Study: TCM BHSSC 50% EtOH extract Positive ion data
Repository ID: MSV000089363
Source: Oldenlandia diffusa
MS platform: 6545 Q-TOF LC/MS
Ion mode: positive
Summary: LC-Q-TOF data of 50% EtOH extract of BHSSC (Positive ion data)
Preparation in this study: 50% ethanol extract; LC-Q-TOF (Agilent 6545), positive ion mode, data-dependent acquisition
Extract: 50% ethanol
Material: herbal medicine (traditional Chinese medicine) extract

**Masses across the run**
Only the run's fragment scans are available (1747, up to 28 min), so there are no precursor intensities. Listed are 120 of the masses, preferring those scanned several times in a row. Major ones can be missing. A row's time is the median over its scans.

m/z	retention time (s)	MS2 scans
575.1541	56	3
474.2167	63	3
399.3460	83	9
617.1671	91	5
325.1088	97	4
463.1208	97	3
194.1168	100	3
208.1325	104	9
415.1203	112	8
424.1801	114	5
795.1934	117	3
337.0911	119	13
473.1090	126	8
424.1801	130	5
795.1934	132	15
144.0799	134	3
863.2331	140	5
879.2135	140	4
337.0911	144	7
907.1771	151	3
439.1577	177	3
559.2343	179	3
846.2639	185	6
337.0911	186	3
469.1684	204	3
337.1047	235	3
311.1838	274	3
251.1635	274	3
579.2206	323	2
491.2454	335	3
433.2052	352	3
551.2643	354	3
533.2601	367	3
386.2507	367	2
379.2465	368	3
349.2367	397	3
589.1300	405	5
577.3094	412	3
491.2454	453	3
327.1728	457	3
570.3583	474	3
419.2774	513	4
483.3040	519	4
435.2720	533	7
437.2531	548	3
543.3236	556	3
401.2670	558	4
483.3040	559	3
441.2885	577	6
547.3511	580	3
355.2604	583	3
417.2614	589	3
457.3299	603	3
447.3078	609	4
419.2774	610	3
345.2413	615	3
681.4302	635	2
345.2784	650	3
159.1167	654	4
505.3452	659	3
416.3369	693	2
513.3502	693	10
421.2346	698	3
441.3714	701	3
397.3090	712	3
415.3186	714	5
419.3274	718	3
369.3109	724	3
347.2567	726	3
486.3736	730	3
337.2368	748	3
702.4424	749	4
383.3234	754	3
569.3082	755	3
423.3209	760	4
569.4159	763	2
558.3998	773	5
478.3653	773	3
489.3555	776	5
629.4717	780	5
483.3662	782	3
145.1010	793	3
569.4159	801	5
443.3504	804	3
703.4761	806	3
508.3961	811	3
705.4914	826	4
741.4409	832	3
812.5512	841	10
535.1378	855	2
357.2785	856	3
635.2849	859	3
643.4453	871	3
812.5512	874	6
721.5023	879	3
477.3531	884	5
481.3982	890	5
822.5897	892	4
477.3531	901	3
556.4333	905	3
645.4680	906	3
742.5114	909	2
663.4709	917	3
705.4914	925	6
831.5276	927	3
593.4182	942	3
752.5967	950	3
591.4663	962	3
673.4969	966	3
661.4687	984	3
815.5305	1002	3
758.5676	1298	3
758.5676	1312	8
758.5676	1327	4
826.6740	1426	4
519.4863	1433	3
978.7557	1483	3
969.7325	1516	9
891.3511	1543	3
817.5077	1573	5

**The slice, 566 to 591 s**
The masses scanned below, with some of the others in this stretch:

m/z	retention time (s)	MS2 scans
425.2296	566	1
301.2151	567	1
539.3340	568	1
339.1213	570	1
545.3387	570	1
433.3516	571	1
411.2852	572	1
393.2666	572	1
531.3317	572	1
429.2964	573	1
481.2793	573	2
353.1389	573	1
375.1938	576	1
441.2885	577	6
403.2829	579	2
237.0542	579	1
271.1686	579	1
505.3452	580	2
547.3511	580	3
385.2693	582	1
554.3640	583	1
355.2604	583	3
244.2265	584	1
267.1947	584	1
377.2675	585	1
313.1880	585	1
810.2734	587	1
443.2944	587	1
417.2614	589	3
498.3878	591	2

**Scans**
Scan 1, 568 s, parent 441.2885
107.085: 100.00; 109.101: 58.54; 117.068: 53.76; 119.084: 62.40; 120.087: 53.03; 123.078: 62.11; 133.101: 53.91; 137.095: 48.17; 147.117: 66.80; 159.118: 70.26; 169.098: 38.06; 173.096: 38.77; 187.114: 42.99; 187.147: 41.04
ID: Low-mass fragments fit 147.117 C11H15+, 109.101 C8H13+, 107.085 C8H11+. No formula scored well. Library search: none.

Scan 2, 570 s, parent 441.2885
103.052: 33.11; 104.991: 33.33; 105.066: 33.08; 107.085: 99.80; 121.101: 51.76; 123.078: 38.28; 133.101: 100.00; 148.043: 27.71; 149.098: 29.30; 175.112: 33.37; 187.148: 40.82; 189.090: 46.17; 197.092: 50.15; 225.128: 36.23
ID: No formula scored well. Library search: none.

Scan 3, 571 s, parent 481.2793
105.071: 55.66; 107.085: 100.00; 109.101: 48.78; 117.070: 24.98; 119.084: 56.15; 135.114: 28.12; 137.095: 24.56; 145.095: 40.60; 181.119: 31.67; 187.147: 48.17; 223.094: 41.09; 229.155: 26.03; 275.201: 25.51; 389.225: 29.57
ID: Low-mass fragments fit 117.070 C9H9+, 109.101 C8H13+, 105.071 C8H9+. No formula scored well. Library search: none.

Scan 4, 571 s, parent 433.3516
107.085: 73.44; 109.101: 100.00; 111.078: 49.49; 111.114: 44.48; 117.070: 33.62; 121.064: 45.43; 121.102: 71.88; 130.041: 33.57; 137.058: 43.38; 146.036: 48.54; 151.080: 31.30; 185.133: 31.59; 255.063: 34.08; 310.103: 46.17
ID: Low-mass fragments fit 117.070 C9H9+, 109.101 C8H13+. No formula scored well. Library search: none.

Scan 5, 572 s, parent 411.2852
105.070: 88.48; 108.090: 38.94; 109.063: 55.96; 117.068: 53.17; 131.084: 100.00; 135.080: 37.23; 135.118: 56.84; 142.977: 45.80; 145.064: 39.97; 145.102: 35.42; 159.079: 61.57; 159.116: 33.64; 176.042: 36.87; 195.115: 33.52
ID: Low-mass fragments fit 159.116 C12H15+, 145.102 C11H13+, 105.070 C8H9+. No formula scored well. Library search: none.

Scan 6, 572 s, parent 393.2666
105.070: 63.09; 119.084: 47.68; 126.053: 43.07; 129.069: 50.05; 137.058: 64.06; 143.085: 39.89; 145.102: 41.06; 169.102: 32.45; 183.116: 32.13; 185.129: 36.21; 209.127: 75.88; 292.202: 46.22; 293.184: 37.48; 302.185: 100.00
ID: Low-mass fragments fit 145.102 C11H13+, 105.070 C8H9+. No formula scored well. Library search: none.

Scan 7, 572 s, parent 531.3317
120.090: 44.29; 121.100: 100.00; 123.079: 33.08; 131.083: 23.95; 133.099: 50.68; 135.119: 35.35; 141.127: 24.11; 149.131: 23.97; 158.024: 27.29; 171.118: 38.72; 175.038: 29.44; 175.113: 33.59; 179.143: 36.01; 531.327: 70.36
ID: Tentative composition C31H47O7+. (p = 0.57).
Peak formulas, by exact mass: 123.079: C8H11O+; 141.127: C9H17O+; 149.131: C11H17+; 175.038: C10H7O3+; 179.143: C12H19O+; 531.327: C31H47O7+ (precursor)

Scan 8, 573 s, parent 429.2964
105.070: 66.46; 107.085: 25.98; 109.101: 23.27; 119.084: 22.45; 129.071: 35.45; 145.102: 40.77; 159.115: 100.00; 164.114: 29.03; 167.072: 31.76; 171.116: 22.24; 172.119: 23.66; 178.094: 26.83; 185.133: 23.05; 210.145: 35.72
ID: Low-mass fragments fit 171.116 C13H15+, 145.102 C11H13+, 109.101 C8H13+, 105.070 C8H9+. No formula scored well. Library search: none.

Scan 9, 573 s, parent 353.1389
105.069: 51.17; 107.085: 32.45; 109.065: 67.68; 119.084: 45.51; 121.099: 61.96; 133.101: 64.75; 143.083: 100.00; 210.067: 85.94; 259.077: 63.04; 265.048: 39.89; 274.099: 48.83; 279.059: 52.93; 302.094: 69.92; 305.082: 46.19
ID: Low-mass fragments fit 107.085 C8H11+, 105.069 C8H9+. No formula scored well. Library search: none.

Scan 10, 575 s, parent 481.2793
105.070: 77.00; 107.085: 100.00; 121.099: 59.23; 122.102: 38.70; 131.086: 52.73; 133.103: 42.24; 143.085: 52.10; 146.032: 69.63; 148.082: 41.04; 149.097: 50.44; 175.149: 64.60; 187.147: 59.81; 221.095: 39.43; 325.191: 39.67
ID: Low-mass fragments fit 131.086 C10H11+, 107.085 C8H11+, 105.070 C8H9+. No formula scored well. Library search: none.

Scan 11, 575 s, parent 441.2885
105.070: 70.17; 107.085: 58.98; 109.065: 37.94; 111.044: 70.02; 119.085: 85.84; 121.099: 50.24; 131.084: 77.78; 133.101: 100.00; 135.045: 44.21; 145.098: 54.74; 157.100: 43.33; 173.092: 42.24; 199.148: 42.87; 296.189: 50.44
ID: Low-mass fragments fit 157.100 C12H13+, 119.085 C9H11+, 105.070 C8H9+. No formula scored well. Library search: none.

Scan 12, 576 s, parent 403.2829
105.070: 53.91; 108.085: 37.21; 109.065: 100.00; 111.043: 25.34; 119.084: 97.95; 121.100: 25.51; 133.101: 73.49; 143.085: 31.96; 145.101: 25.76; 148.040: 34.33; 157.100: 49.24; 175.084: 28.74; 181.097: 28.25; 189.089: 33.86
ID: Tentative composition C25H39O4+. (p = 0.57).
Peak formulas, by exact mass: 105.070: C8H9+; 109.065: C7H9O+; 111.043: C6H7O2+; 119.084: C9H11+; 143.085: C11H11+; 145.101: C11H13+; 157.100: C12H13+; 189.089: C12H13O2+

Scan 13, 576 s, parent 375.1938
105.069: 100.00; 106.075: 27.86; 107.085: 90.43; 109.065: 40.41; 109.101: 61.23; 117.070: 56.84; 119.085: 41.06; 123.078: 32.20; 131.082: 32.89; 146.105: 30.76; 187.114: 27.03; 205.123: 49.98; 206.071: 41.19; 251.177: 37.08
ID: Tentative composition C20H32KO4+. Another ion of the same compound would help confirm this. (p = 0.70).
Peak formulas, by exact mass: 105.069: C8H9+; 107.085: C8H11+; 109.065: C7H9O+; 109.101: C8H13+; 117.070: C9H9+; 119.085: C9H11+; 205.123: C13H17O2+ (C7H15KO2 lost)

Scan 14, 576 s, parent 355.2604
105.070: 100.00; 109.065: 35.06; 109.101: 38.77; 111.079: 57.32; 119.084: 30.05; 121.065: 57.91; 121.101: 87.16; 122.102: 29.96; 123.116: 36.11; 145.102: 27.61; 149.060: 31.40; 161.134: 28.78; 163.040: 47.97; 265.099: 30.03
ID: Low-mass fragments fit 145.102 C11H13+, 123.116 C9H15+, 109.101 C8H13+, 105.070 C8H9+. No formula scored well. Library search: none.

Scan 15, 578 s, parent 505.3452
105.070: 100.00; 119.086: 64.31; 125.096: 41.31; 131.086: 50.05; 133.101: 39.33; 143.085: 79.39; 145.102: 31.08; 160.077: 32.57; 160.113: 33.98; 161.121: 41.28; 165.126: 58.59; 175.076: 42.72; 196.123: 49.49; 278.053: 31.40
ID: Low-mass fragments fit 145.102 C11H13+, 143.085 C11H11+, 131.086 C10H11+, 119.086 C9H11+, 105.070 C8H9+. No formula scored well. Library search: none.

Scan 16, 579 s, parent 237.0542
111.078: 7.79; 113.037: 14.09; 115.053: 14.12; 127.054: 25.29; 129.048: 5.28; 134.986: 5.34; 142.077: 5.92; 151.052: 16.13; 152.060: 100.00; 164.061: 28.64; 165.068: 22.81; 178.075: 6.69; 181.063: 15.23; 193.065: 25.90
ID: Ion formula C15H9O3+; adduct and structure open. (p = 0.99).
Peak formulas, by exact mass: 113.037: C9H5+ (C6H4O3 lost); 151.052: C12H7+ (C3H2O3 lost); 165.068: C13H9+ (C2O3 lost); 181.063: C13H9O+ (C2O2 lost); 193.065: C14H9O+ (CO2 lost)

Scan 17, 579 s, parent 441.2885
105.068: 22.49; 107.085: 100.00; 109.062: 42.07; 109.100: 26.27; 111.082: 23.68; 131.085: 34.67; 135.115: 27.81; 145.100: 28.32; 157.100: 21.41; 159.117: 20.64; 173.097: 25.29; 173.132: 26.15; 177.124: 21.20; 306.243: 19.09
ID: Low-mass fragments fit 159.117 C12H15+, 131.085 C10H11+, 107.085 C8H11+. No formula scored well. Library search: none.

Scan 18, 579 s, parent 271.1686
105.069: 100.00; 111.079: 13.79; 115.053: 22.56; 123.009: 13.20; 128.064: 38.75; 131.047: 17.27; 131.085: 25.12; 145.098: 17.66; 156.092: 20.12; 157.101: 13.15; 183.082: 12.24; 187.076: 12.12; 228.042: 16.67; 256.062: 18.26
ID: Tentative composition C18H23O2+. (p = 0.54).
Peak formulas, by exact mass: 105.069: C8H9+ (C10H14O2 lost); 111.079: C7H11O+ (C11H12O lost); 115.053: C9H7+ (C9H16O2 lost); 131.047: C9H7O+ (C9H16O lost); 131.085: C10H11+ (C8H12O2 lost); 157.101: C12H13+ (C6H10O2 lost); 187.076: C12H11O2+ (C6H12 lost)

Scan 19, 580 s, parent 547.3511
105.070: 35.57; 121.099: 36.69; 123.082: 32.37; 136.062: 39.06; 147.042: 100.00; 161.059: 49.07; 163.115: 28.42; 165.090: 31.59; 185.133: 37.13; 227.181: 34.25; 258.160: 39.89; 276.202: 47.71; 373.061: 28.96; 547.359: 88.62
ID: Low-mass fragments fit 105.070 C8H9+. No formula scored well. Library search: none.

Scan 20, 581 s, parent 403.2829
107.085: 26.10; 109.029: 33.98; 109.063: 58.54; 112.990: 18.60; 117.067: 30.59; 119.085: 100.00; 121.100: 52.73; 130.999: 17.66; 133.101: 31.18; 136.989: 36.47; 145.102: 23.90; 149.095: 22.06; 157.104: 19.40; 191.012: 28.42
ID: Tentative composition C25H39O4+. (p = 0.88).
Peak formulas, by exact mass: 107.085: C8H11+; 109.029: C6H5O2+; 119.085: C9H11+; 145.102: C11H13+; 149.095: C10H13O+

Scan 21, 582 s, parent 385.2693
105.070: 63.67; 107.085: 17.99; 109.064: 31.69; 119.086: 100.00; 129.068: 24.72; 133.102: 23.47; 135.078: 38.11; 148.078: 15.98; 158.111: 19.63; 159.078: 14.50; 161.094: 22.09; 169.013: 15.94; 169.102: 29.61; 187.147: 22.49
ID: Low-mass fragments fit 119.086 C9H11+, 105.070 C8H9+. Tentative formulas, best first: C23H38NaO3+, score 0.24. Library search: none.

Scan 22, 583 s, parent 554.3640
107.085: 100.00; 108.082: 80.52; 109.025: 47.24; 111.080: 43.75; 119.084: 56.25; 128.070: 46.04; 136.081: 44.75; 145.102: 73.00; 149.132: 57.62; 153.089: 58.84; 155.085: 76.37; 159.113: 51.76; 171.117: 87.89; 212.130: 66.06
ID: Low-mass fragments fit 171.117 C13H15+, 145.102 C11H13+. No formula scored well. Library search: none.

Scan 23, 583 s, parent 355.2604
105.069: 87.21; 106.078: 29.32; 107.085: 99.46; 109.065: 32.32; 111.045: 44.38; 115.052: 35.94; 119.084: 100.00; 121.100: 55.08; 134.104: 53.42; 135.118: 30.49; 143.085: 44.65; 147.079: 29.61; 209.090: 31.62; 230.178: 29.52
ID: Low-mass fragments fit 107.085 C8H11+. No formula scored well. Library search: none.

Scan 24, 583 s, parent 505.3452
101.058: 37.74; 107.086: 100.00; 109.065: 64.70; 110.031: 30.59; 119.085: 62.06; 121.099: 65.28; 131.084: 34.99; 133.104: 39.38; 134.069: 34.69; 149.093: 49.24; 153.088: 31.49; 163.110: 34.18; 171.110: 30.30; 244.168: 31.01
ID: Low-mass fragments fit 119.085 C9H11+, 107.086 C8H11+. No formula scored well. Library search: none.

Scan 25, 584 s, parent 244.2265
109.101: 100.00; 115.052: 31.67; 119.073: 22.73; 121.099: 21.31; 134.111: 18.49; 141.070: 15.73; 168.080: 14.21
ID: Tentative composition C14H30NO2+. (p = 0.81).
Peak formulas, by exact mass: 109.101: C8H13+

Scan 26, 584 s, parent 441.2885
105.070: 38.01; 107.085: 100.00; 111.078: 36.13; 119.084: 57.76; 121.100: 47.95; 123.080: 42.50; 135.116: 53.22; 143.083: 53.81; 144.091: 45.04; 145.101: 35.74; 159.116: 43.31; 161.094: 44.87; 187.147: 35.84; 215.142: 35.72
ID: Low-mass fragments fit 159.116 C12H15+, 145.101 C11H13+, 105.070 C8H9+. No formula scored well. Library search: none.

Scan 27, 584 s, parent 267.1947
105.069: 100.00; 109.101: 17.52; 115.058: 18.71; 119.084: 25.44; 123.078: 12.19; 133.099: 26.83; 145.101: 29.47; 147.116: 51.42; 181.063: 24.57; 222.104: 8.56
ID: Tentative composition C16H27O3+. (p = 0.61).
Candidates for C16H26O3 [M+H]+, with the chance of each: CCC1OCC2(COC(C)=O)C(C)C=C(C)C1C2C (0.16); something else (0.84)
Peak formulas, by exact mass: 105.069: C8H9+ (C8H18O3 lost); 109.101: C8H13+ (C8H14O3 lost); 119.084: C9H11+ (C7H16O3 lost); 145.101: C11H13+; 147.116: C11H15+ (C5H12O3 lost)

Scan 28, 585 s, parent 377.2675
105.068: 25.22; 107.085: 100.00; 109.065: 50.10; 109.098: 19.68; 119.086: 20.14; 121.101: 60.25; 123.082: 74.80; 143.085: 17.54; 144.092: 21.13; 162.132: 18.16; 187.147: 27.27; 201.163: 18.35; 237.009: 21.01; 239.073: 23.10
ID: Tentative composition C23H37O4+. (p = 0.84).
Peak formulas, by exact mass: 107.085: C8H11+; 109.065: C7H9O+; 119.086: C9H11+; 143.085: C11H11+; 187.147: C14H19+ (C9H18O4 lost); 201.163: C15H21+ (C8H16O4 lost)

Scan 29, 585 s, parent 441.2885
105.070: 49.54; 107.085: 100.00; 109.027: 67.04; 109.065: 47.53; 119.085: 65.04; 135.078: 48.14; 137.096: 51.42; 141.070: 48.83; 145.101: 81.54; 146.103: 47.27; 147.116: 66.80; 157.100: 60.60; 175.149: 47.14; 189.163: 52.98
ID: Low-mass fragments fit 145.101 C11H13+, 141.070 C11H9+, 119.085 C9H11+, 109.065 C7H9O+, 107.085 C8H11+, 105.070 C8H9+. No formula scored well. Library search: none.

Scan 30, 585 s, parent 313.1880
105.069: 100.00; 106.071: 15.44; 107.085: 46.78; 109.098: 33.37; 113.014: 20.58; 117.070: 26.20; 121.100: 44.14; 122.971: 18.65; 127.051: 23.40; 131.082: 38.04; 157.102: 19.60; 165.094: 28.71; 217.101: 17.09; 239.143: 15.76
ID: Low-mass fragments fit 117.070 C9H9+, 107.085 C8H11+, 105.069 C8H9+. No formula scored well. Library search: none.

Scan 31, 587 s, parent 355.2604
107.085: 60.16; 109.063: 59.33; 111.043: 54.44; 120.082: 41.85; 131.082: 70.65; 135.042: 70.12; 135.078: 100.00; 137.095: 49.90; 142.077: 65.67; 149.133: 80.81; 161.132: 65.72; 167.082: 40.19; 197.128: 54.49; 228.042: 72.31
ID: Low-mass fragments fit 161.132 C12H17+, 149.133 C11H17+. No formula scored well. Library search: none.

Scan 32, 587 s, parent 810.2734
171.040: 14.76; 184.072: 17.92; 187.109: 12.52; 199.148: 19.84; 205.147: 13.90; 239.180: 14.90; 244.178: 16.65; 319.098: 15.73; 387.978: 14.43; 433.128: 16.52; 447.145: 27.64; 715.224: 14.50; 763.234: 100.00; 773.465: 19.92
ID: No formula scored well. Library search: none.

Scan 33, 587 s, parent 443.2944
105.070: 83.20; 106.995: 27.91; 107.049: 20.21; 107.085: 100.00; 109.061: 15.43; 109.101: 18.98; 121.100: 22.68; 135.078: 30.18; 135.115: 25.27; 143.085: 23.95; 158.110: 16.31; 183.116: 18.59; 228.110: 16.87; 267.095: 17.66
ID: Low-mass fragments fit 143.085 C11H11+, 109.101 C8H13+, 107.085 C8H11+, 105.070 C8H9+. No formula scored well. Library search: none.

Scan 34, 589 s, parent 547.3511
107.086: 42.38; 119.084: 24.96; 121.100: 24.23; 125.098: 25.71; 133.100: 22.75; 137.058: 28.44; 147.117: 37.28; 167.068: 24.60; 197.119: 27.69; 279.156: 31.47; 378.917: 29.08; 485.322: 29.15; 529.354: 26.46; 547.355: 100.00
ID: Low-mass fragments fit 147.117 C11H15+, 107.086 C8H11+. No formula scored well. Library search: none.

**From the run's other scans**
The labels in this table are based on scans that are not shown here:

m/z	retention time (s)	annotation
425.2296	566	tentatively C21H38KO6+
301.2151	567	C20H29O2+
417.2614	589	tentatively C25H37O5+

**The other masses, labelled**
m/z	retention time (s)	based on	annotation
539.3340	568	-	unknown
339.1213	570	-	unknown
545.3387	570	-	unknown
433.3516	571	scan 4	unknown
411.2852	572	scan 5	unknown
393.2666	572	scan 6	unknown
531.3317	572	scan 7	tentatively C31H47O7+
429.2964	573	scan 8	unknown
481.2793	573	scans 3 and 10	unknown
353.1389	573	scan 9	unknown
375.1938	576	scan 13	tentatively C20H32KO4+
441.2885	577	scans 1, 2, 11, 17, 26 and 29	unknown
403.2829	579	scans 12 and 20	tentatively C25H39O4+
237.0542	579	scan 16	C15H9O3+
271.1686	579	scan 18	tentatively C18H23O2+
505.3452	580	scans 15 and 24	unknown
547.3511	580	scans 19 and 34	unknown
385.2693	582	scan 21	unknown
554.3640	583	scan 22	unknown
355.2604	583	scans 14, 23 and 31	unknown
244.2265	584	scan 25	tentatively C14H30NO2+
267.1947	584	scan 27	tentatively C16H27O3+
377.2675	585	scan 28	tentatively C23H37O4+
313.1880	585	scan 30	unknown
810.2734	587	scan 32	unknown
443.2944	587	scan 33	unknown
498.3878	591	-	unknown